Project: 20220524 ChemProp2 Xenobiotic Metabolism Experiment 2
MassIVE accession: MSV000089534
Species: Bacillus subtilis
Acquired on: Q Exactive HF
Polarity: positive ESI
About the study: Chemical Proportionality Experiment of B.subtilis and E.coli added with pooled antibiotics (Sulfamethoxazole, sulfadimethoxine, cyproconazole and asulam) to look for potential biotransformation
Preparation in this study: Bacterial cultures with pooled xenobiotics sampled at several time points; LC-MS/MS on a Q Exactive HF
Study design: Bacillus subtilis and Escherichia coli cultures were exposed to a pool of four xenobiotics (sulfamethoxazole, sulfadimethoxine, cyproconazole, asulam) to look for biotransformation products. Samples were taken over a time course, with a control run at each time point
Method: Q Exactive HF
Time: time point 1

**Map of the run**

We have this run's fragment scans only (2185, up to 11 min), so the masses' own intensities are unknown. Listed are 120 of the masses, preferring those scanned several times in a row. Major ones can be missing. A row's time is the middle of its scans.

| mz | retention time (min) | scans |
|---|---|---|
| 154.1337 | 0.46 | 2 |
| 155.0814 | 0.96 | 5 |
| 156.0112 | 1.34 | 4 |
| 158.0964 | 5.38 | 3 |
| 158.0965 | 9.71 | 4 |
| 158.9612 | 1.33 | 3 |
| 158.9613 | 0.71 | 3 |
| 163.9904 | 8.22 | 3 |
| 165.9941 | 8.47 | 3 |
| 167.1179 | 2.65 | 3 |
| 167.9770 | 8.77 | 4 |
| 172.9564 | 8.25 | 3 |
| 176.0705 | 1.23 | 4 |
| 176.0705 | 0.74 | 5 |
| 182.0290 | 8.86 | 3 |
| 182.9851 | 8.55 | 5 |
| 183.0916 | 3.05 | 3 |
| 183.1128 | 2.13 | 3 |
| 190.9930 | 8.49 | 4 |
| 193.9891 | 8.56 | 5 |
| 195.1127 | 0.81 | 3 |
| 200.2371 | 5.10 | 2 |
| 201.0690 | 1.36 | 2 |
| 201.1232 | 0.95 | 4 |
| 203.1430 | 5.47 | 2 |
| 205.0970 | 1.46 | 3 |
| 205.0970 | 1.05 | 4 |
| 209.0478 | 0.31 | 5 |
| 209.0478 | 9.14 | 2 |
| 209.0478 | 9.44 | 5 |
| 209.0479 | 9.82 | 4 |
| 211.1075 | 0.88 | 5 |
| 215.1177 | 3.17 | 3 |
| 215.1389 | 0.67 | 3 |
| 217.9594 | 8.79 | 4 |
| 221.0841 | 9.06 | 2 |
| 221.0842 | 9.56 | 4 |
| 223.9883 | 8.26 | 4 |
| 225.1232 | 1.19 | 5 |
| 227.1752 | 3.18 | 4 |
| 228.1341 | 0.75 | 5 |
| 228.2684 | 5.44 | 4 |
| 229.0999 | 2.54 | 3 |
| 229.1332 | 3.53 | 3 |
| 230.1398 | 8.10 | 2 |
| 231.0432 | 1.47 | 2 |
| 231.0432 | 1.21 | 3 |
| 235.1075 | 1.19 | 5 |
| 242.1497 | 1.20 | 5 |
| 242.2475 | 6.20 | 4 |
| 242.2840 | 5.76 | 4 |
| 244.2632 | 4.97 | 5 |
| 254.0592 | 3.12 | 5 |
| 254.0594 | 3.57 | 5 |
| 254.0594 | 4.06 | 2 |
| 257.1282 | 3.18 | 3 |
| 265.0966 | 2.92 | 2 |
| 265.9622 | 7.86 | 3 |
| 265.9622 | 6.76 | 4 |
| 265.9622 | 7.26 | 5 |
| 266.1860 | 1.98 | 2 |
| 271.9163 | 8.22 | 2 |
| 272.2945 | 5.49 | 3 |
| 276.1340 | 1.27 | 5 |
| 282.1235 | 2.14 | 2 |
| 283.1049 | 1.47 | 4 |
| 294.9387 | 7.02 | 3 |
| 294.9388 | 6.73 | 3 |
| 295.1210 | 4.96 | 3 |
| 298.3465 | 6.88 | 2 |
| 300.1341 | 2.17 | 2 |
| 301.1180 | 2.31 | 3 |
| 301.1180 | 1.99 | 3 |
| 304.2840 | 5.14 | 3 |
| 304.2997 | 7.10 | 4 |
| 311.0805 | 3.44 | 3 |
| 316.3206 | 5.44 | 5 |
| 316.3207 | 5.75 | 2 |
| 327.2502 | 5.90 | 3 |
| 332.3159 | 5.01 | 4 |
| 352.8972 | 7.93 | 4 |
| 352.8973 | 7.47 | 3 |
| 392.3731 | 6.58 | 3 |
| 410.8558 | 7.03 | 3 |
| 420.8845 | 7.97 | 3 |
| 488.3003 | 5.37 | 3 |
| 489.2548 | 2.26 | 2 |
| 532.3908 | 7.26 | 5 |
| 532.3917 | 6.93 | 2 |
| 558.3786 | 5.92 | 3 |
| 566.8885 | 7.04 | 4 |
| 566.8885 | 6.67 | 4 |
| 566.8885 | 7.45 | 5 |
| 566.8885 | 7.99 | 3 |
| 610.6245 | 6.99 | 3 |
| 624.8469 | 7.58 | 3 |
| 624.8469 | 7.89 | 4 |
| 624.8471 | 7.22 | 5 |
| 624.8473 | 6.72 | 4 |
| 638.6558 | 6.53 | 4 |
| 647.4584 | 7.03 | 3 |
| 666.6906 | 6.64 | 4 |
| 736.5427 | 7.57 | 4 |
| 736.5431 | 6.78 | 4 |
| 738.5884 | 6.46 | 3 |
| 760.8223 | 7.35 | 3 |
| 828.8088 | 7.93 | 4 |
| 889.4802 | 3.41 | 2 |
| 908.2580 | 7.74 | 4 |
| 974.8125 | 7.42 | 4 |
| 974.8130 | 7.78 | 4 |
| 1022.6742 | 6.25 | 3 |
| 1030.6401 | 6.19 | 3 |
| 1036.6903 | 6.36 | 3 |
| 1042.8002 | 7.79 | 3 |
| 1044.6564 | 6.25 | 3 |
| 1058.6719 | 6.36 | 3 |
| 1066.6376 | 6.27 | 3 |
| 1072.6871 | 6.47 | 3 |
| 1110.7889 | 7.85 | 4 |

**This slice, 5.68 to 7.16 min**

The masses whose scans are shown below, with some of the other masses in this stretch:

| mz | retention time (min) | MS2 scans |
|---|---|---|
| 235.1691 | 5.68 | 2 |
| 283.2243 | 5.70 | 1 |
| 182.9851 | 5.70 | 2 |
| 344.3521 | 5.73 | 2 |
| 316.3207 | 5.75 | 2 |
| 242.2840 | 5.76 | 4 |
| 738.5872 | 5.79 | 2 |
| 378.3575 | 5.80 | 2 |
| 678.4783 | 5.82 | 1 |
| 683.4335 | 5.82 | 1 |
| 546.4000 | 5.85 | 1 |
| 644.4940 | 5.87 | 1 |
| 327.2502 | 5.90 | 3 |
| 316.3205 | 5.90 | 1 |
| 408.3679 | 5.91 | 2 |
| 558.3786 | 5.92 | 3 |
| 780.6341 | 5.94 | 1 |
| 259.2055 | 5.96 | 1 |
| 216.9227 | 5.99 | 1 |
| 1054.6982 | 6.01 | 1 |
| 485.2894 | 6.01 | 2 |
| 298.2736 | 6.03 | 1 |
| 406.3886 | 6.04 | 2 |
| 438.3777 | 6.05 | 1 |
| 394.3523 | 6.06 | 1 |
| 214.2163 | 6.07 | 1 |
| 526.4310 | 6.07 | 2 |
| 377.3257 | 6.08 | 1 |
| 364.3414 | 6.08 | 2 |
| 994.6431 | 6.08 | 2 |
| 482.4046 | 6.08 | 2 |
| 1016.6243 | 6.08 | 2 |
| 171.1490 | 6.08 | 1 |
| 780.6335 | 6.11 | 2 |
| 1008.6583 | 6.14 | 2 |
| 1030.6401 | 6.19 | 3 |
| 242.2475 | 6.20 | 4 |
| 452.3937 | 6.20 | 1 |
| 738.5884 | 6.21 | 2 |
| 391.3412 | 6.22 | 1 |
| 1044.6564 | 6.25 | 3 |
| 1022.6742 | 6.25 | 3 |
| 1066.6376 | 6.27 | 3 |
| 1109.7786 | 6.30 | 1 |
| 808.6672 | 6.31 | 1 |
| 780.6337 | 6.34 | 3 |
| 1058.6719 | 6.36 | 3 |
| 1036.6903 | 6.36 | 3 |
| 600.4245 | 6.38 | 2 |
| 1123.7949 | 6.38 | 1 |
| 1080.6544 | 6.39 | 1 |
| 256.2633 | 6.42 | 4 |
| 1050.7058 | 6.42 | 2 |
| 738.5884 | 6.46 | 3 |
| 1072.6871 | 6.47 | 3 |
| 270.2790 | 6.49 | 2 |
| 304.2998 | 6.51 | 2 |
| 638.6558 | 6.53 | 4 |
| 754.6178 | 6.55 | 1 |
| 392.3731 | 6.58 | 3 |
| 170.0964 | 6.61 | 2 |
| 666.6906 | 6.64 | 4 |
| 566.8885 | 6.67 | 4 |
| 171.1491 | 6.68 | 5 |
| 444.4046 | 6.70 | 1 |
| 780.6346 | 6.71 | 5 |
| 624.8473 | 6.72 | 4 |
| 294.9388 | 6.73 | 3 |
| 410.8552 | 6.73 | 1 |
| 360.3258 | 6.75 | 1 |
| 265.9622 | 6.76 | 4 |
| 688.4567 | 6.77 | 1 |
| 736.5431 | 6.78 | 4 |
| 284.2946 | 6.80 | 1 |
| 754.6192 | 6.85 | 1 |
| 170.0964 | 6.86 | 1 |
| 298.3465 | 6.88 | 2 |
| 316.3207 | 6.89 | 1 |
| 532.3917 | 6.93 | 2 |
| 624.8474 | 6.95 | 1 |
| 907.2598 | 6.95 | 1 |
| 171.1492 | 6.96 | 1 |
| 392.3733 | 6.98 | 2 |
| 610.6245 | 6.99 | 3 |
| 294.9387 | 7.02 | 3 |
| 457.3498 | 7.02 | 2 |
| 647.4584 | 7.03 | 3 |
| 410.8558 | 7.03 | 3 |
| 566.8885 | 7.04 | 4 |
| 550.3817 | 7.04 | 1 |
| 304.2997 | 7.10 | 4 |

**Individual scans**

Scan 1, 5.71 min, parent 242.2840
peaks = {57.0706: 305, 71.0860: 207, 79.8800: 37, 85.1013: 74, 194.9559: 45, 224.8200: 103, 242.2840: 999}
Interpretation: Composition C16H36N+; not identified further. Class: Organonitrogen compounds.
Annotated peaks:
  57.0706 C4H9+ (loss of C12H27N)
  71.0860 C5H11+ (loss of C11H25N)
  85.1013 C6H13+ (loss of C10H23N)
  242.2840 C16H36N+ precursor

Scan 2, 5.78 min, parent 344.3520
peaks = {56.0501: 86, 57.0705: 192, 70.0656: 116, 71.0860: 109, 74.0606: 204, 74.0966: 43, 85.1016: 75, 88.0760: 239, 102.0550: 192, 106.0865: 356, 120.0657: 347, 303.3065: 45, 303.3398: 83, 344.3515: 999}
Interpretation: Composition C21H46NO2+; not identified further. A better scan would help confirm this.
Annotated peaks:
  57.0705 C4H9+
  71.0860 C5H11+
  85.1016 C6H13+
  344.3515 C21H46NO2+ precursor

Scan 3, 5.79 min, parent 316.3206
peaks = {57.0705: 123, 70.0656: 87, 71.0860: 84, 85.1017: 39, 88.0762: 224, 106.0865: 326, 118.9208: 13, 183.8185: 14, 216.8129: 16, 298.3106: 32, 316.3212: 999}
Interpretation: Composition C19H42NO2+; not identified further.
Annotated peaks:
  57.0705 C4H9+
  71.0860 C5H11+
  85.1017 C6H13+
  298.3106 C19H40NO+ (loss of H2O)
  316.3212 C19H42NO2+ precursor

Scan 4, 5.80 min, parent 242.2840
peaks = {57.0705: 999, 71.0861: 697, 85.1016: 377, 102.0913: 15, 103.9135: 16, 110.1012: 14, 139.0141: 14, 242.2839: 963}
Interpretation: Composition C16H36N+; not identified further. Class: Organonitrogen compounds.
Annotated peaks:
  57.0705 C4H9+ (loss of C12H27N)
  71.0861 C5H11+ (loss of C11H25N)
  85.1016 C6H13+ (loss of C10H23N)
  242.2839 C16H36N+ precursor

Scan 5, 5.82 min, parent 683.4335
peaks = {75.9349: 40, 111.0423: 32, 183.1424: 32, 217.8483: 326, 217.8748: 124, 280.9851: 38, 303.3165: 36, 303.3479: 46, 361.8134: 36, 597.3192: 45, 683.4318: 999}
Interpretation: Composition C35H64NaO11+; not identified further. This ion alone may not settle the call.

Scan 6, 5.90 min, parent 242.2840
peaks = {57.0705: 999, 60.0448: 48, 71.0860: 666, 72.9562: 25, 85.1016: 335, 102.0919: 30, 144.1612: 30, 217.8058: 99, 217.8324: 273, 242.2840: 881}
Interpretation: Composition C16H36N+; not identified further. Class: Organonitrogen compounds.
Annotated peaks:
  57.0705 C4H9+ (loss of C12H27N)
  71.0860 C5H11+ (loss of C11H25N)
  85.1016 C6H13+ (loss of C10H23N)
  242.2840 C16H36N+ precursor

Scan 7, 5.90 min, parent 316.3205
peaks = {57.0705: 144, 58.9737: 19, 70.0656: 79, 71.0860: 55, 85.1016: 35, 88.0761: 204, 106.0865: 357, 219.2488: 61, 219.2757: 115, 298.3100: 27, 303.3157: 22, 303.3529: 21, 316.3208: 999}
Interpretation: Composition C19H42NO2+; not identified further.
Annotated peaks:
  57.0705 C4H9+
  71.0860 C5H11+
  85.1016 C6H13+
  298.3100 C19H40NO+ (loss of H2O)
  316.3208 C19H42NO2+ precursor

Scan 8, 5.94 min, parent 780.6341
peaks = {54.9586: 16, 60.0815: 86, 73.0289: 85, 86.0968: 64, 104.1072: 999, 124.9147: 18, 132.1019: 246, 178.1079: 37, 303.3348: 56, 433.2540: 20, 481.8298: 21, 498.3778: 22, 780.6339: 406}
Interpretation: Ion C46H86NO8+, likely [M]+ of C46H86NO8; structure open. Class: Glycerolipids.
Annotated peaks:
  60.0815 C3H10N+
  73.0289 C3H5O2+
  86.0968 C5H12N+
  104.1072 C5H14NO+
  132.1019 C6H14NO2+
  780.6339 C46H86NO8+ precursor

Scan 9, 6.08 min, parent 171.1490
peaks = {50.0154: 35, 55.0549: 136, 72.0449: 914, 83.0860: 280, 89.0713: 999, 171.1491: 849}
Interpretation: Ion C9H19N2O+, likely [M+H]+ of C9H18N2O; structure open.
Annotated peaks:
  55.0549 C4H7+ (loss of C5H12N2O)
  72.0449 C3H6NO+ (loss of C6H13N)
  83.0860 C6H11+ (loss of C3H8N2O)
  89.0713 C3H9N2O+ (loss of C6H10)
  171.1491 C9H19N2O+ precursor
Possible structures for C9H18N2O [M+H]+ (probability):
  3-Cyclohexyl-1,1-dimethylurea, CN(C)C(=O)NC1CCCCC1 28%
  none of these 72%

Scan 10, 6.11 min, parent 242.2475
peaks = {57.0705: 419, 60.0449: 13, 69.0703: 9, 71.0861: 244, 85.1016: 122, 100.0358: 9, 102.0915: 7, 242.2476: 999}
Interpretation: Composition C15H32NO+; not identified further.
Annotated peaks:
  57.0705 C4H9+ (loss of C11H23NO)
  71.0861 C5H11+ (loss of C10H21NO)
  85.1016 C6H13+ (loss of C9H19NO)
  242.2476 C15H32NO+ precursor

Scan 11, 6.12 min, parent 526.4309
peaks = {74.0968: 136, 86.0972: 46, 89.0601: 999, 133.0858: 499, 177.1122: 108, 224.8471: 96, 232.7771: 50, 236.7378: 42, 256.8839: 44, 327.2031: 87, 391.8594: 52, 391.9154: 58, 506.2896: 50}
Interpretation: Ion C27H60NO8+, likely [M+NH4]+ of C27H56O8; structure open. Class: Organooxygen compounds.
Possible structures for C27H56O8 [M+NH4]+ (probability):
  CCCCCCCCCCCCCOCCOCCOCCOCCOCCOCCOCCO 19%
  CCCCCCCCCCCC(C)OCCOCCOCCOCCOCCOCCOCCO (in silico) 10%
  none of these 71%

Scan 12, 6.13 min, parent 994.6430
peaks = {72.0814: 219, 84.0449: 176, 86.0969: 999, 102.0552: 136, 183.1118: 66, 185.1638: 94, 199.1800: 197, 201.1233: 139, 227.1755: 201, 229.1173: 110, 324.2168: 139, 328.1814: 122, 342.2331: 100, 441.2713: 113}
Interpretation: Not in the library, but it fragments like Surfactin A (CC(C)CCCCCCCC1CC(=O)NC(CCC(=O)O)C(=O)NC(CC(C)C)C(=O)NC(CC(C)C)C(=O)NC(C(C)C)C(=O)NC(CC(=O)O)C(=O)NC(CC(C)C)C(=O)NC(CC(C)C)C(=O)O1) offset by -14.0157 = -CH2. (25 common, 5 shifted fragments) So [M+H]+ of C50H87N7O13. Suggests one CH2 fewer (demethylated form or lower homolog). The formula is firmer than the structure.
Annotated peaks:
  72.0814 C4H10N+
  84.0449 C4H6NO+
  86.0969 C5H12N+
  102.0552 C4H8NO2+
  199.1800 C11H23N2O+
  201.1233 C9H17N2O3+
  227.1755 C12H23N2O2+
  229.1173 C8H15N5O3+•
  324.2168 C18H30NO4+
  328.1814 C22H22N3+
  441.2713 C21H37N4O6+

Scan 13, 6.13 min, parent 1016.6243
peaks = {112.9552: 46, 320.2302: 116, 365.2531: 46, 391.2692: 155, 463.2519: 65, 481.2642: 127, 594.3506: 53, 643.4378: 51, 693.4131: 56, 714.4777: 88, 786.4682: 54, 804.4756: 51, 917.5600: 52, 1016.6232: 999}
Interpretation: Elutes with scan 12, and together they fit one molecule, C50H87N7O13, as [M+H]+ there and [M+Na]+ here. The ion is then C50H87N7NaO13+.
Possible structures for C50H87N7O13 [M+Na]+ (probability):
  CC(C)CCCCCCCC1CC(=O)NC(CCC(=O)O)C(=O)NC(CC(C)C)C(=O)NC(CC(C)C)C(=O)NC(C(C)C)C(=O)NC(CC(=O)O)C(=O)NC(CC(C)C)C(=O)NC(C(C)C)C(=O)O1 43%
  CCC(C)CCCCCCC1CC(=O)NC(CCC(=O)O)C(=O)NC(CC(C)C)C(=O)NC(CC(C)C)C(=O)NC(C(C)C)C(=O)NC(CC(=O)O)C(=O)NC(CC(C)C)C(=O)NC(C(C)C)C(=O)O1 6%
  none of these 51%

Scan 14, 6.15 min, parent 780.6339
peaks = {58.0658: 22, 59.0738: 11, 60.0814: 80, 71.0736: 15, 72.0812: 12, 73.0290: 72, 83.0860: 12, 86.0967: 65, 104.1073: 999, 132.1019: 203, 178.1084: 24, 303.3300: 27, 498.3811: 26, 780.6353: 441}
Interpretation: Ion C46H86NO8+, likely [M]+ of C46H86NO8; structure open. Class: Glycerolipids.
Annotated peaks:
  60.0814 C3H10N+
  73.0290 C3H5O2+
  86.0967 C5H12N+
  104.1073 C5H14NO+
  132.1019 C6H14NO2+
  780.6353 C46H86NO8+ precursor

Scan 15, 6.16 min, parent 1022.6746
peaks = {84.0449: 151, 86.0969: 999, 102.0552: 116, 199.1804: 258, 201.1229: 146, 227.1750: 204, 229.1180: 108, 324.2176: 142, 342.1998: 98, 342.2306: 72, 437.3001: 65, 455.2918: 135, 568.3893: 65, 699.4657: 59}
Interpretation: Level 3: related to the [M+H]+ ion of Surfactin D, CC(C)CCCCCCCCCCC1CC(=O)NC(CCC(=O)O)C(=O)NC(CC(C)C)C(=O)NC(CC(C)C)C(=O)NC(C(C)C)C(=O)NC(CC(=O)O)C(=O)NC(CC(C)C)C(=O)NC(CC(C)C)C(=O)O1, with -C2H4 (-28.0313 Da). (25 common, 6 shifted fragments) Likely C52H91N7O13, observed as [M+H]+. Reads as C2H4 fewer (chain two carbons shorter). The formula is firmer than the structure.
Annotated peaks:
  84.0449 C4H6NO+
  86.0969 C5H12N+
  102.0552 C4H8NO2+
  199.1804 C11H23N2O+
  201.1229 C9H17N2O3+
  227.1750 C12H23N2O2+
  229.1180 C10H17N2O4+
  437.3001 C24H41N2O5+

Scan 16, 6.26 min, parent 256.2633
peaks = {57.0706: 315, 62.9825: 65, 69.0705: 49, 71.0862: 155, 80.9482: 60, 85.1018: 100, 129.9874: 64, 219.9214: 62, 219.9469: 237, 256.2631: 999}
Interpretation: Composition C16H34NO+; not identified further.
Annotated peaks:
  57.0706 C4H9+ (loss of C12H25NO)
  69.0705 C5H9+ (loss of C11H25NO)
  71.0862 C5H11+ (loss of C11H23NO)
  85.1018 C6H13+ (loss of C10H21NO)
  256.2631 C16H34NO+ precursor

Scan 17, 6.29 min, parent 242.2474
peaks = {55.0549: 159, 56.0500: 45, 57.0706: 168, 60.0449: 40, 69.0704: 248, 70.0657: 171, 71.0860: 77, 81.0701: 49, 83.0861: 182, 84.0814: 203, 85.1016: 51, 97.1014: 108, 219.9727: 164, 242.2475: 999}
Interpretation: Ion C15H32NO+, likely [M+H]+ of C15H31NO; structure open.
Annotated peaks:
  55.0549 C4H7+ (loss of C11H25NO)
  56.0500 C3H6N+ (loss of C12H26O)
  57.0706 C4H9+ (loss of C11H23NO)
  60.0449 C2H6NO+ (loss of C13H26)
  69.0704 C5H9+ (loss of C10H23NO)
  70.0657 C4H8N+ (loss of C11H24O)
  71.0860 C5H11+ (loss of C10H21NO)
  81.0701 C6H9+
  83.0861 C6H11+ (loss of C9H21NO)
  84.0814 C5H10N+ (loss of C10H22O)
  85.1016 C6H13+ (loss of C9H19NO)
  97.1014 C7H13+ (loss of C8H19NO)
  242.2475 C15H32NO+ precursor

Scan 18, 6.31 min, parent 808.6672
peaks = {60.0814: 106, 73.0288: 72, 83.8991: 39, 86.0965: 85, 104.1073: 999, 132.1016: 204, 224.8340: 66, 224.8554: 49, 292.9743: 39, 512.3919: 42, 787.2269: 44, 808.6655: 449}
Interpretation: Small ions: 132.1016 C6H14NO2+, 104.1073 C5H14NO+, 86.0965 C5H12N+, 73.0288 C3H5O2+. Possible markers: 104.1073 (choline). No formula scored well. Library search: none.

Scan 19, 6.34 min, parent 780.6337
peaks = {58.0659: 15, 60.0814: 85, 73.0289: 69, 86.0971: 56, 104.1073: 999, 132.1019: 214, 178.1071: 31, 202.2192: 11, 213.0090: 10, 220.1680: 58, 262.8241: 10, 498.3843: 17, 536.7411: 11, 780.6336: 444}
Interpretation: Ion C46H86NO8+, likely [M]+ of C46H86NO8; structure open. Class: Glycerolipids.
Annotated peaks:
  60.0814 C3H10N+
  73.0289 C3H5O2+
  86.0971 C5H12N+
  104.1073 C5H14NO+
  132.1019 C6H14NO2+
  780.6336 C46H86NO8+ precursor

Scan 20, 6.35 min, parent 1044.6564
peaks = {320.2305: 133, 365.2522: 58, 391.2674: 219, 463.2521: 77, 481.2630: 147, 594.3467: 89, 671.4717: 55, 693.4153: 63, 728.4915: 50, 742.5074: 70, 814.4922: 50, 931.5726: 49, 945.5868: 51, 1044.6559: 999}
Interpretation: Appears at about the same time as scan 15, and together they fit one molecule, C52H91N7O13, as [M+H]+ there and [M+Na]+ here. Tentative: Surfactin B (C52H91N7O13, [M+Na]+), CC(C)CCCCCCCCC1CC(=O)NC(CCC(=O)O)C(=O)NC(CC(C)C)C(=O)NC(CC(C)C)C(=O)NC(C(C)C)C(=O)NC(CC(=O)O)C(=O)NC(CC(C)C)C(=O)NC(CC(C)C)C(=O)O1, or a close isomer. Branching and double-bond position are not determined by this spectrum. Belongs to Peptidomimetics.
Annotated peaks:
  320.2305 C16H31N3NaO2+
  365.2522 C17H34N4NaO3+
  1044.6559 C52H91N7NaO13+ precursor

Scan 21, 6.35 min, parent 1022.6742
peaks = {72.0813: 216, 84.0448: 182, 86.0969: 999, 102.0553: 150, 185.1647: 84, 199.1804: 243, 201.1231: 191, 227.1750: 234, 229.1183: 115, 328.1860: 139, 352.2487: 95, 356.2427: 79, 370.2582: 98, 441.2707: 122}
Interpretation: Appears at about the same time as scan 20, and together they fit one molecule, C52H91N7O13, as [M+Na]+ there and [M+H]+ here. So this ion is probably C52H92N7O13+.
Annotated peaks:
  72.0813 C4H10N+
  84.0448 C4H6NO+
  86.0969 C5H12N+
  102.0553 C4H8NO2+
  185.1647 C10H21N2O+
  199.1804 C11H23N2O+
  201.1231 C9H17N2O3+
  227.1750 C12H23N2O2+
  229.1183 C10H17N2O4+
  328.1860 C15H26N3O5+
  356.2427 C19H34NO5+
  370.2582 C20H36NO5+
Possible structures for C52H91N7O13 [M+H]+ (probability):
  CC(C)CCCCCCCCCC1CC(=O)NC(CCC(=O)O)C(=O)NC(CC(C)C)C(=O)NC(CC(C)C)C(=O)NC(C(C)C)C(=O)NC(CC(=O)O)C(=O)NC(CC(C)C)C(=O)NC(C(C)C)C(=O)O1 44%
  CCC(C)CCCCCCCCC1CC(=O)NC(CCC(=O)O)C(=O)NC(CC(C)C)C(=O)NC(CC(C)C)C(=O)NC(C(C)C)C(=O)NC(CC(=O)O)C(=O)NC(CC(C)C)C(=O)NC(C(C)C)C(=O)O1 12%
  CCCCCCCCCCCCCC1OC(=O)C(CC(C)C)NC(=O)C(CC(C)C)NC(=O)C(CC(=O)O)NC(=O)C(C(C)C)NC(=O)C(CC(C)C)NC(=O)C(C(C)C)NC(=O)C(CCC(=O)O)NC1=O 4%
  none of these 40%

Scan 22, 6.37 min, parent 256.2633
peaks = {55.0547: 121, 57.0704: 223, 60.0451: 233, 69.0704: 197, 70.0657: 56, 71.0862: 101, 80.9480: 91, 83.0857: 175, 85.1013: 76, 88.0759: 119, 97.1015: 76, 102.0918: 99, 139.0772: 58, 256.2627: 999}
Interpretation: Ion C16H34NO+, likely [M+H]+ of C16H33NO; structure open.
Annotated peaks:
  55.0547 C4H7+
  57.0704 C4H9+ (loss of C12H25NO)
  60.0451 C2H6NO+ (loss of C14H28)
  69.0704 C5H9+ (loss of C11H25NO)
  70.0657 C4H8N+ (loss of C12H26O)
  71.0862 C5H11+ (loss of C11H23NO)
  83.0857 C6H11+ (loss of C10H23NO)
  85.1013 C6H13+ (loss of C10H21NO)
  88.0759 C4H10NO+ (loss of C12H24)
  97.1015 C7H13+ (loss of C9H21NO)
  102.0918 C5H12NO+ (loss of C11H22)
  256.2627 C16H34NO+ precursor

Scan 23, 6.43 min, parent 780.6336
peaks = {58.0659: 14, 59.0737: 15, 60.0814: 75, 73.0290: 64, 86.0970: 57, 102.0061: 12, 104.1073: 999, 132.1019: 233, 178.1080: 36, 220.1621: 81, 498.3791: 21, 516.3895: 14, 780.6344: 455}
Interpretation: Ion C46H86NO8+, likely [M]+ of C46H86NO8; structure open. Class: Glycerolipids.
Annotated peaks:
  60.0814 C3H10N+
  73.0290 C3H5O2+
  86.0970 C5H12N+
  104.1073 C5H14NO+
  132.1019 C6H14NO2+
  780.6344 C46H86NO8+ precursor

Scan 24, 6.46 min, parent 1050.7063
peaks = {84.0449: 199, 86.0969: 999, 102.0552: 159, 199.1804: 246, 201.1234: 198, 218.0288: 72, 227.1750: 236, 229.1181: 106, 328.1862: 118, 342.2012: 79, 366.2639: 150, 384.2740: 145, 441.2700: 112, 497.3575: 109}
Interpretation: Ion C54H96N7O13+, likely [M+H]+ of C54H95N7O13; structure open. Class: Peptidomimetics.
Annotated peaks:
  84.0449 C4H6NO+
  86.0969 C5H12N+
  102.0552 C4H8NO2+
  199.1804 C11H23N2O+
  201.1234 C9H17N2O3+
  218.0288 C7H8NO7+
  227.1750 C12H23N2O2+
  229.1181 C10H17N2O4+
  328.1862 C15H26N3O5+
  366.2639 C21H36NO4+
  384.2740 C21H38NO5+
Possible structures for C54H95N7O13 [M+H]+ (probability):
  Surfactin D, CC(C)CCCCCCCCCCC1CC(=O)NC(CCC(=O)O)C(=O)NC(CC(C)C)C(=O)NC(CC(C)C)C(=O)NC(C(C)C)C(=O)NC(CC(=O)O)C(=O)NC(CC(C)C)C(=O)NC(CC(C)C)C(=O)O1 15%
  CCCCCCCCCCCCCC1CC(=O)NC(CCC(=O)O)C(=O)NC(CC(C)C)C(=O)NC(CC(C)C)C(=O)NC(C(C)C)C(=O)NC(CC(=O)O)C(=O)NC(CC(C)C)C(=O)NC(CC(C)C)C(=O)O1 (in silico) 14%
  CCC(C)C1NC(=O)C(CC(C)C)NC(=O)C(CC(=O)O)NC(=O)C(C(C)C)NC(=O)C(CC(C)C)NC(=O)C(CC(C)C)NC(=O)C(CCC(=O)O)NC(=O)CC(CCCCCCCCCCC(C)C)OC1=O (in silico) 4%
  none of these 67%

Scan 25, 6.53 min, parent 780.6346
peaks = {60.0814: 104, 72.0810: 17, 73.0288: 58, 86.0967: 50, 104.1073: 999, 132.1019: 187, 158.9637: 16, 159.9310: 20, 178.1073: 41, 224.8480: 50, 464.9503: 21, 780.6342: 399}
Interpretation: Ion C46H86NO8+, likely [M]+ of C46H86NO8; structure open. Class: Glycerolipids.
Annotated peaks:
  60.0814 C3H10N+
  73.0288 C3H5O2+
  86.0967 C5H12N+
  104.1073 C5H14NO+
  132.1019 C6H14NO2+
  178.1073 C7H16NO4+
  780.6342 C46H86NO8+ precursor

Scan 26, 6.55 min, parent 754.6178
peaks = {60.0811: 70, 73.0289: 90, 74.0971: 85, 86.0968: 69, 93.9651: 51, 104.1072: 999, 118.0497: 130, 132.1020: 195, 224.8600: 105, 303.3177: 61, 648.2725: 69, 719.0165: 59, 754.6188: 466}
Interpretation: Best ion formula, uncertain: C44H84NO8+.
Annotated peaks:
  60.0811 C3H10N+
  73.0289 C3H5O2+
  74.0971 C4H12N+
  86.0968 C5H12N+
  104.1072 C5H14NO+
  118.0497 C4H8NO3+
  132.1020 C6H14NO2+
  754.6188 C44H84NO8+ precursor

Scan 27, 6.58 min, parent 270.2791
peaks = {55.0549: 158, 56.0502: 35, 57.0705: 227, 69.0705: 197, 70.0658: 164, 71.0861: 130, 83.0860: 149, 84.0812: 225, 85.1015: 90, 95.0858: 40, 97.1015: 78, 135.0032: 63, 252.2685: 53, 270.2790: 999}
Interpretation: Composition C17H36NO+; not identified further.
Annotated peaks:
  55.0549 C4H7+
  56.0502 C3H6N+
  57.0705 C4H9+
  69.0705 C5H9+
  70.0658 C4H8N+
  71.0861 C5H11+ (loss of C12H25NO)
  83.0860 C6H11+ (loss of C11H25NO)
  84.0812 C5H10N+ (loss of C12H26O)
  85.1015 C6H13+ (loss of C11H23NO)
  95.0858 C7H11+
  97.1015 C7H13+ (loss of C10H23NO)
  252.2685 C17H34N+ (loss of H2O)
  270.2790 C17H36NO+ precursor

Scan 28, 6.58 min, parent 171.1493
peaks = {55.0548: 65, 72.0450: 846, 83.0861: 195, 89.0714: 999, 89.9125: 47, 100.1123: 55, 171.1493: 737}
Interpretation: Ion C9H19N2O+, likely [M+H]+ of C9H18N2O; structure open.
Annotated peaks:
  55.0548 C4H7+ (loss of C5H12N2O)
  72.0450 C3H6NO+ (loss of C6H13N)
  83.0861 C6H11+ (loss of C3H8N2O)
  89.0714 C3H9N2O+ (loss of C6H10)
  100.1123 C6H14N+ (loss of C3H5NO)
  171.1493 C9H19N2O+ precursor
Possible structures for C9H18N2O [M+H]+ (probability):
  3-Cyclohexyl-1,1-dimethylurea, CN(C)C(=O)NC1CCCCC1 28%
  none of these 72%

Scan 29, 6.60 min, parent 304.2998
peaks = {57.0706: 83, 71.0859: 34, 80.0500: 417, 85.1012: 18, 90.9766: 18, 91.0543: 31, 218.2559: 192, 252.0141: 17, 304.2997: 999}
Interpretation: [M]+ of C21H38N: Cetylpyridinium, CCCCCCCCCCCCCCCC[n+]1ccccc1, or an isomer much like it. Class: Pyridines and derivatives.
Annotated peaks:
  57.0706 C4H9+
  71.0859 C5H11+
  80.0500 C5H6N+
  85.1012 C6H13+
  91.0543 C7H7+
  304.2997 C21H38N+ precursor

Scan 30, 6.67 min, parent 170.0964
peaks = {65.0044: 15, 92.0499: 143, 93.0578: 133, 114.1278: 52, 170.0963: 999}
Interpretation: Composition C12H12N+; not identified further. Class: Benzene and substituted derivatives.
Annotated peaks:
  92.0499 C6H6N+ (loss of C6H6)
  93.0578 C6H7N+•
  170.0963 C12H12N+ precursor

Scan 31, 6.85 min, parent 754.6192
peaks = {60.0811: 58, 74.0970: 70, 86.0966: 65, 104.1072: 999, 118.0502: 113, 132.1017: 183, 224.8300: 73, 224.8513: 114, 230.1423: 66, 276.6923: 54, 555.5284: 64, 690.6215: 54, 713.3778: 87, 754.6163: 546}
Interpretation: Best ion formula, uncertain: C44H84NO8+.
Annotated peaks:
  60.0811 C3H10N+
  74.0970 C4H12N+
  86.0966 C5H12N+
  104.1072 C5H14NO+
  118.0502 C4H8NO3+
  132.1017 C6H14NO2+
  754.6163 C44H84NO8+ precursor

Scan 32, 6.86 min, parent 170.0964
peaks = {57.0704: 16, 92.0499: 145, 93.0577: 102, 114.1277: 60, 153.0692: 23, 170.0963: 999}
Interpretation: Composition C12H12N+; not identified further. Class: Benzene and substituted derivatives.
Annotated peaks:
  92.0499 C6H6N+ (loss of C6H6)
  93.0577 C6H7N+•
  153.0692 C12H9+ (loss of NH3)
  170.0963 C12H12N+ precursor

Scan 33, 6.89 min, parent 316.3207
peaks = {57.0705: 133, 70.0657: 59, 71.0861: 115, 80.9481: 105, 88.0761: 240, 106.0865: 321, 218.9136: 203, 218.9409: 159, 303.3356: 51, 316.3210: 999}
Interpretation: Composition C19H42NO2+; not identified further.
Annotated peaks:
  57.0705 C4H9+
  70.0657 C4H8N+
  71.0861 C5H11+
  88.0761 C4H10NO+
  106.0865 C4H12NO2+
  316.3210 C19H42NO2+ precursor

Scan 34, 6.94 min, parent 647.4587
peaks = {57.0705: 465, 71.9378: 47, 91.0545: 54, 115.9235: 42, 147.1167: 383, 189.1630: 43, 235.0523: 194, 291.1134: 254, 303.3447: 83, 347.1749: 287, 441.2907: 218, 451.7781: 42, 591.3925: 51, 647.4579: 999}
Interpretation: Ion C42H64O3P+, likely [M+H]+ of C42H63O3P; structure open. Class: Benzene and substituted derivatives.
Annotated peaks:
  57.0705 C4H9+
  91.0545 C7H7+
  147.1167 C11H15+
  189.1630 C14H21+
  235.0523 C12H12O3P+
  647.4579 C42H64O3P+ precursor

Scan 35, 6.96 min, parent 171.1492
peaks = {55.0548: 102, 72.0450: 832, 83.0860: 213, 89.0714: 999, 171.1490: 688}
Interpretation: Ion C9H19N2O+, likely [M+H]+ of C9H18N2O; structure open.
Annotated peaks:
  55.0548 C4H7+ (loss of C5H12N2O)
  72.0450 C3H6NO+ (loss of C6H13N)
  83.0860 C6H11+ (loss of C3H8N2O)
  89.0714 C3H9N2O+ (loss of C6H10)
  171.1490 C9H19N2O+ precursor
Possible structures for C9H18N2O [M+H]+ (probability):
  3-Cyclohexyl-1,1-dimethylurea, CN(C)C(=O)NC1CCCCC1 28%
  none of these 72%

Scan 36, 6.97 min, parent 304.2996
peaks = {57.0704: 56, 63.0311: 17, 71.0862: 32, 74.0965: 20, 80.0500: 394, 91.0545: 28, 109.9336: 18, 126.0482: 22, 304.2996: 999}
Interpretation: [M]+ of C21H38N: Cetylpyridinium, CCCCCCCCCCCCCCCC[n+]1ccccc1, or an isomer much like it. Class: Pyridines and derivatives.
Annotated peaks:
  57.0704 C4H9+
  71.0862 C5H11+
  74.0965 C4H12N+
  80.0500 C5H6N+
  91.0545 C7H7+
  304.2996 C21H38N+ precursor

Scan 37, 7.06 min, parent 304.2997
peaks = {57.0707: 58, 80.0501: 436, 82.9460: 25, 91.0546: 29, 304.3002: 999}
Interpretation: Composition C21H38N+; not identified further. Class: Pyridines and derivatives.
Annotated peaks:
  57.0707 C4H9+
  80.0501 C5H6N+
  91.0546 C7H7+
  304.3002 C21H38N+ precursor

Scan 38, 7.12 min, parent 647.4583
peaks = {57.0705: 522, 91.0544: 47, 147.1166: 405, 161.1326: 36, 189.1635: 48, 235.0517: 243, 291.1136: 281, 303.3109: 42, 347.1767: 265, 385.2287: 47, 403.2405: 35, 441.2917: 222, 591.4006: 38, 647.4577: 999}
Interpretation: [M+H]+ of C42H63O3P; best candidate, uncertain: Irgafos 168, CC(C)(C)c1ccc(OP(Oc2ccc(C(C)(C)C)cc2C(C)(C)C)Oc2ccc(C(C)(C)C)cc2C(C)(C)C)c(C(C)(C)C)c1. Class: Benzene and substituted derivatives.
Annotated peaks:
  57.0705 C4H9+
  91.0544 C7H7+
  147.1166 C11H15+
  161.1326 C12H17+
  189.1635 C14H21+
  235.0517 C12H12O3P+
  291.1136 C16H20O3P+
  347.1767 C20H28O3P+
  403.2405 C24H36O3P+
  647.4577 C42H64O3P+ precursor
Possible structures for C42H63O3P [M+H]+ (probability):
  Irgafos 168, CC(C)(C)c1ccc(OP(Oc2ccc(C(C)(C)C)cc2C(C)(C)C)Oc2ccc(C(C)(C)C)cc2C(C)(C)C)c(C(C)(C)C)c1 50%
  tris(3,5-ditert-butylphenyl) phosphite, CC(C)(C)c1cc(OP(Oc2cc(C(C)(C)C)cc(C(C)(C)C)c2)Oc2cc(C(C)(C)C)cc(C(C)(C)C)c2)cc(C(C)(C)C)c1 7%
  none of these 43%

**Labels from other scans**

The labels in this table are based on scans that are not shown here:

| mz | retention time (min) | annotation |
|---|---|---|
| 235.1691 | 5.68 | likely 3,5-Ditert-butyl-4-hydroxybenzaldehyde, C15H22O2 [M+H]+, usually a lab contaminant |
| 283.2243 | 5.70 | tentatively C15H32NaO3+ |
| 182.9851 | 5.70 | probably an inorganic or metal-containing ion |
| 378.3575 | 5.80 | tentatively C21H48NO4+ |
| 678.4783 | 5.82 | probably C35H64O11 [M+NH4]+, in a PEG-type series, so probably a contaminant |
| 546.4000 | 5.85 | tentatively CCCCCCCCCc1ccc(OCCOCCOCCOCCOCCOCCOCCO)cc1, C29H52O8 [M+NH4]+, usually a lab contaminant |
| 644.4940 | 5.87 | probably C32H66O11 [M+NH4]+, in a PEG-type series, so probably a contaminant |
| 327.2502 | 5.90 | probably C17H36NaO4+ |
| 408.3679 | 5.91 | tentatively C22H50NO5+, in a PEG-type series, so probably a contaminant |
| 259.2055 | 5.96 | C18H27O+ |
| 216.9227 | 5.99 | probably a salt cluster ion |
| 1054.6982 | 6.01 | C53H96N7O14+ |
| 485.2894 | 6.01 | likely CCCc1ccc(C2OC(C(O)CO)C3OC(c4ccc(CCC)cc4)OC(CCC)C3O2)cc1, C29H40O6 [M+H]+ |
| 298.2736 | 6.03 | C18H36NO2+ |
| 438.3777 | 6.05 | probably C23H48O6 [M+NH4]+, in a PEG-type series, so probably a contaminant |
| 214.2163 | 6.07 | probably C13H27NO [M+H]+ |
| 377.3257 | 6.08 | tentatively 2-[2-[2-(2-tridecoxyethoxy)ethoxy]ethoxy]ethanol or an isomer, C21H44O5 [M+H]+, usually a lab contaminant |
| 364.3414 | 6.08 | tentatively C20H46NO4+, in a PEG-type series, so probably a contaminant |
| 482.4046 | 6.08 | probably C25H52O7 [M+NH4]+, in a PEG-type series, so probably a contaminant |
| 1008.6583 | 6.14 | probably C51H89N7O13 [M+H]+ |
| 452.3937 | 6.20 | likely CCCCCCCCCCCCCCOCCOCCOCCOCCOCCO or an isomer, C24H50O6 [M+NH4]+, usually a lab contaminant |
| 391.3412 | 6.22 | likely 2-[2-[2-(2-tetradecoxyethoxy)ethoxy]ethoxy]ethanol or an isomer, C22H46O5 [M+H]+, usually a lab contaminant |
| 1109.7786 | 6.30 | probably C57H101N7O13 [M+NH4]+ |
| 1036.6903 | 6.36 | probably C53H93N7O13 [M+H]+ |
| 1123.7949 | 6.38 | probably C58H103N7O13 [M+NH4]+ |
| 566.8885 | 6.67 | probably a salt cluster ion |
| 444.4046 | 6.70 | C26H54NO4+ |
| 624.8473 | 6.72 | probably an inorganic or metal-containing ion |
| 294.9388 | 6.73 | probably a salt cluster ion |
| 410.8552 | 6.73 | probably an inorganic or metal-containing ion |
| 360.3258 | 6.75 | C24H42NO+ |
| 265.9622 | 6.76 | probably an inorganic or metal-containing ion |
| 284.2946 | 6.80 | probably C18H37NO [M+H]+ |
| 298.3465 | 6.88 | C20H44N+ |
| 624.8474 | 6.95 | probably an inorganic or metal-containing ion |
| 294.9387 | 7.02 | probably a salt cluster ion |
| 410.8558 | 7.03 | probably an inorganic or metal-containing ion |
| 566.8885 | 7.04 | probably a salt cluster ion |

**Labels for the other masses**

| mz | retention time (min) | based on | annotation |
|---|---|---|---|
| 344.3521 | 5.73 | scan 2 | probably C21H46NO2+ |
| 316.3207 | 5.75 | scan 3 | C19H42NO2+ |
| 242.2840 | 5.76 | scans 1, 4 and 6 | C16H36N+ |
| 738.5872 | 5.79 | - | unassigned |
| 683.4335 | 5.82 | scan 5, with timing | probably [M+Na]+ of the molecule that gives 678.4783 (C35H64O11), in a PEG-type series, so probably a contaminant |
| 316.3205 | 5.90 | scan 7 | C19H42NO2+ |
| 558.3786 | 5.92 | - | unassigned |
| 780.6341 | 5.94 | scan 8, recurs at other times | probably C46H86NO8 [M]+ (perhaps background, or a peak's tail) |
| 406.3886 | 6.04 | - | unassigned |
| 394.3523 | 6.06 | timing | probably [M+NH4]+ of the molecule that gives 377.3257 (C21H44O5), usually a lab contaminant |
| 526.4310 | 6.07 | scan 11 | probably C27H56O8 [M+NH4]+, in a PEG-type series, so probably a contaminant |
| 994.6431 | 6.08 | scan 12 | probably C50H87N7O13 [M+H]+ |
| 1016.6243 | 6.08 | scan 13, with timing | probably [M+Na]+ of the molecule that gives 994.6431 (C50H87N7O13) |
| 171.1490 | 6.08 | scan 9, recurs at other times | probably C9H18N2O [M+H]+ (perhaps background, or a peak's tail) |
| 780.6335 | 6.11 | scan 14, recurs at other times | probably C46H86NO8 [M]+ (perhaps background, or a peak's tail) |
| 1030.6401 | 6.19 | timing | probably [M+Na]+ of the molecule that gives 1008.6583 (C51H89N7O13) |
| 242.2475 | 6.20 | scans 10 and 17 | probably C15H31NO [M+H]+ |
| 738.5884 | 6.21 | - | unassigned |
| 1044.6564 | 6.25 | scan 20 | tentatively Surfactin B or an isomer, C52H91N7O13 [M+Na]+ |
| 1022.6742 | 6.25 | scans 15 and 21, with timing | probably [M+H]+ of the molecule that gives 1044.6564 (tentatively Surfactin B or an isomer) |
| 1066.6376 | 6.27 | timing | probably [M+2Na-H]+ of the molecule that gives 1044.6564 (tentatively Surfactin B or an isomer) |
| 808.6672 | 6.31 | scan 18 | unassigned |
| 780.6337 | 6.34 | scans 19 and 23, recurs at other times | probably C46H86NO8 [M]+ (perhaps background, or a peak's tail) |
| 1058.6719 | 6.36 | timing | probably [M+Na]+ of the molecule that gives 1036.6903 (C53H93N7O13) |
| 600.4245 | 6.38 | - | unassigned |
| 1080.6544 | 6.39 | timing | probably [M+2Na-H]+ of the molecule that gives 1036.6903 (C53H93N7O13) |
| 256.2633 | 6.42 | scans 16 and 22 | probably C16H33NO [M+H]+ |
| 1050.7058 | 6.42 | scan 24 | probably C54H95N7O13 [M+H]+ |
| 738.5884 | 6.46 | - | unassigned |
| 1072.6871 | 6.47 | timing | probably [M+Na]+ of the molecule that gives 1050.7058 (C54H95N7O13) |
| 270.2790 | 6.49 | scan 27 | C17H36NO+ |
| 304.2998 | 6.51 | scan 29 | Cetylpyridinium or an isomer, C21H38N [M]+, usually a lab contaminant |
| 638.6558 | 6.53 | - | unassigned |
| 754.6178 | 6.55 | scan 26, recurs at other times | tentatively C44H84NO8+ (perhaps background, or a peak's tail) |
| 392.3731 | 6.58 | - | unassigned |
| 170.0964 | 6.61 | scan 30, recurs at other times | C12H12N+ (perhaps background, or a peak's tail) |
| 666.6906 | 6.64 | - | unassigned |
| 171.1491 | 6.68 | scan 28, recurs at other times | probably C9H18N2O [M+H]+ (perhaps background, or a peak's tail) |
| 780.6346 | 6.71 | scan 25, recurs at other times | probably C46H86NO8 [M]+ (perhaps background, or a peak's tail) |
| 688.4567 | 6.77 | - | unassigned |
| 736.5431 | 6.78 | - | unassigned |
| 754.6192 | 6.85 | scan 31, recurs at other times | tentatively C44H84NO8+ (perhaps background, or a peak's tail) |
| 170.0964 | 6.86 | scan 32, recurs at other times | C12H12N+ (perhaps background, or a peak's tail) |
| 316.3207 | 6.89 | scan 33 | C19H42NO2+ |
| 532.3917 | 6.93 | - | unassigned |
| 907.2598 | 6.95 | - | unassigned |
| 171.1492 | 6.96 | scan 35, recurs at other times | probably C9H18N2O [M+H]+ (perhaps background, or a peak's tail) |
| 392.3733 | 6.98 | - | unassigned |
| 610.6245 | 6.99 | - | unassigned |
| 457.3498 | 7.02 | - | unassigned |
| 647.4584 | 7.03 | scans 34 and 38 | tentatively Irgafos 168, C42H63O3P [M+H]+, usually a lab contaminant |
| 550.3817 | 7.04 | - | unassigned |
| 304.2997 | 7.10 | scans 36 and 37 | Cetylpyridinium or an isomer, C21H38N [M]+, usually a lab contaminant |

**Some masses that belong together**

- At 5.82 min, 2 masses probably come from one molecule, C35H64O11, in a PEG-type series, so probably a contaminant: 678.4783 [M+NH4]+ and 683.4335 [M+Na]+.
- At 6.08 min, 2 masses probably come from one molecule, tentatively 2-[2-[2-(2-tridecoxyethoxy)ethoxy]ethoxy]ethanol or an isomer (C21H44O5), usually a lab contaminant: 377.3257 [M+H]+ and 394.3523 [M+NH4]+.
- At 6.08 min, 2 masses probably come from one molecule, C50H87N7O13: 994.6431 [M+H]+ and 1016.6243 [M+Na]+.
- At 6.14 min, 2 masses probably come from one molecule, C51H89N7O13: 1008.6583 [M+H]+ and 1030.6401 [M+Na]+.
- At 6.25 min, 3 masses probably come from one molecule, tentatively Surfactin B or an isomer (C52H91N7O13): 1044.6564 [M+Na]+, 1022.6742 [M+H]+ and 1066.6376 [M+2Na-H]+.
- At 6.36 min, 3 masses probably come from one molecule, C53H93N7O13: 1036.6903 [M+H]+, 1058.6719 [M+Na]+ and 1080.6544 [M+2Na-H]+.
- At 6.42 min, 2 masses probably come from one molecule, C54H95N7O13: 1050.7058 [M+H]+ and 1072.6871 [M+Na]+.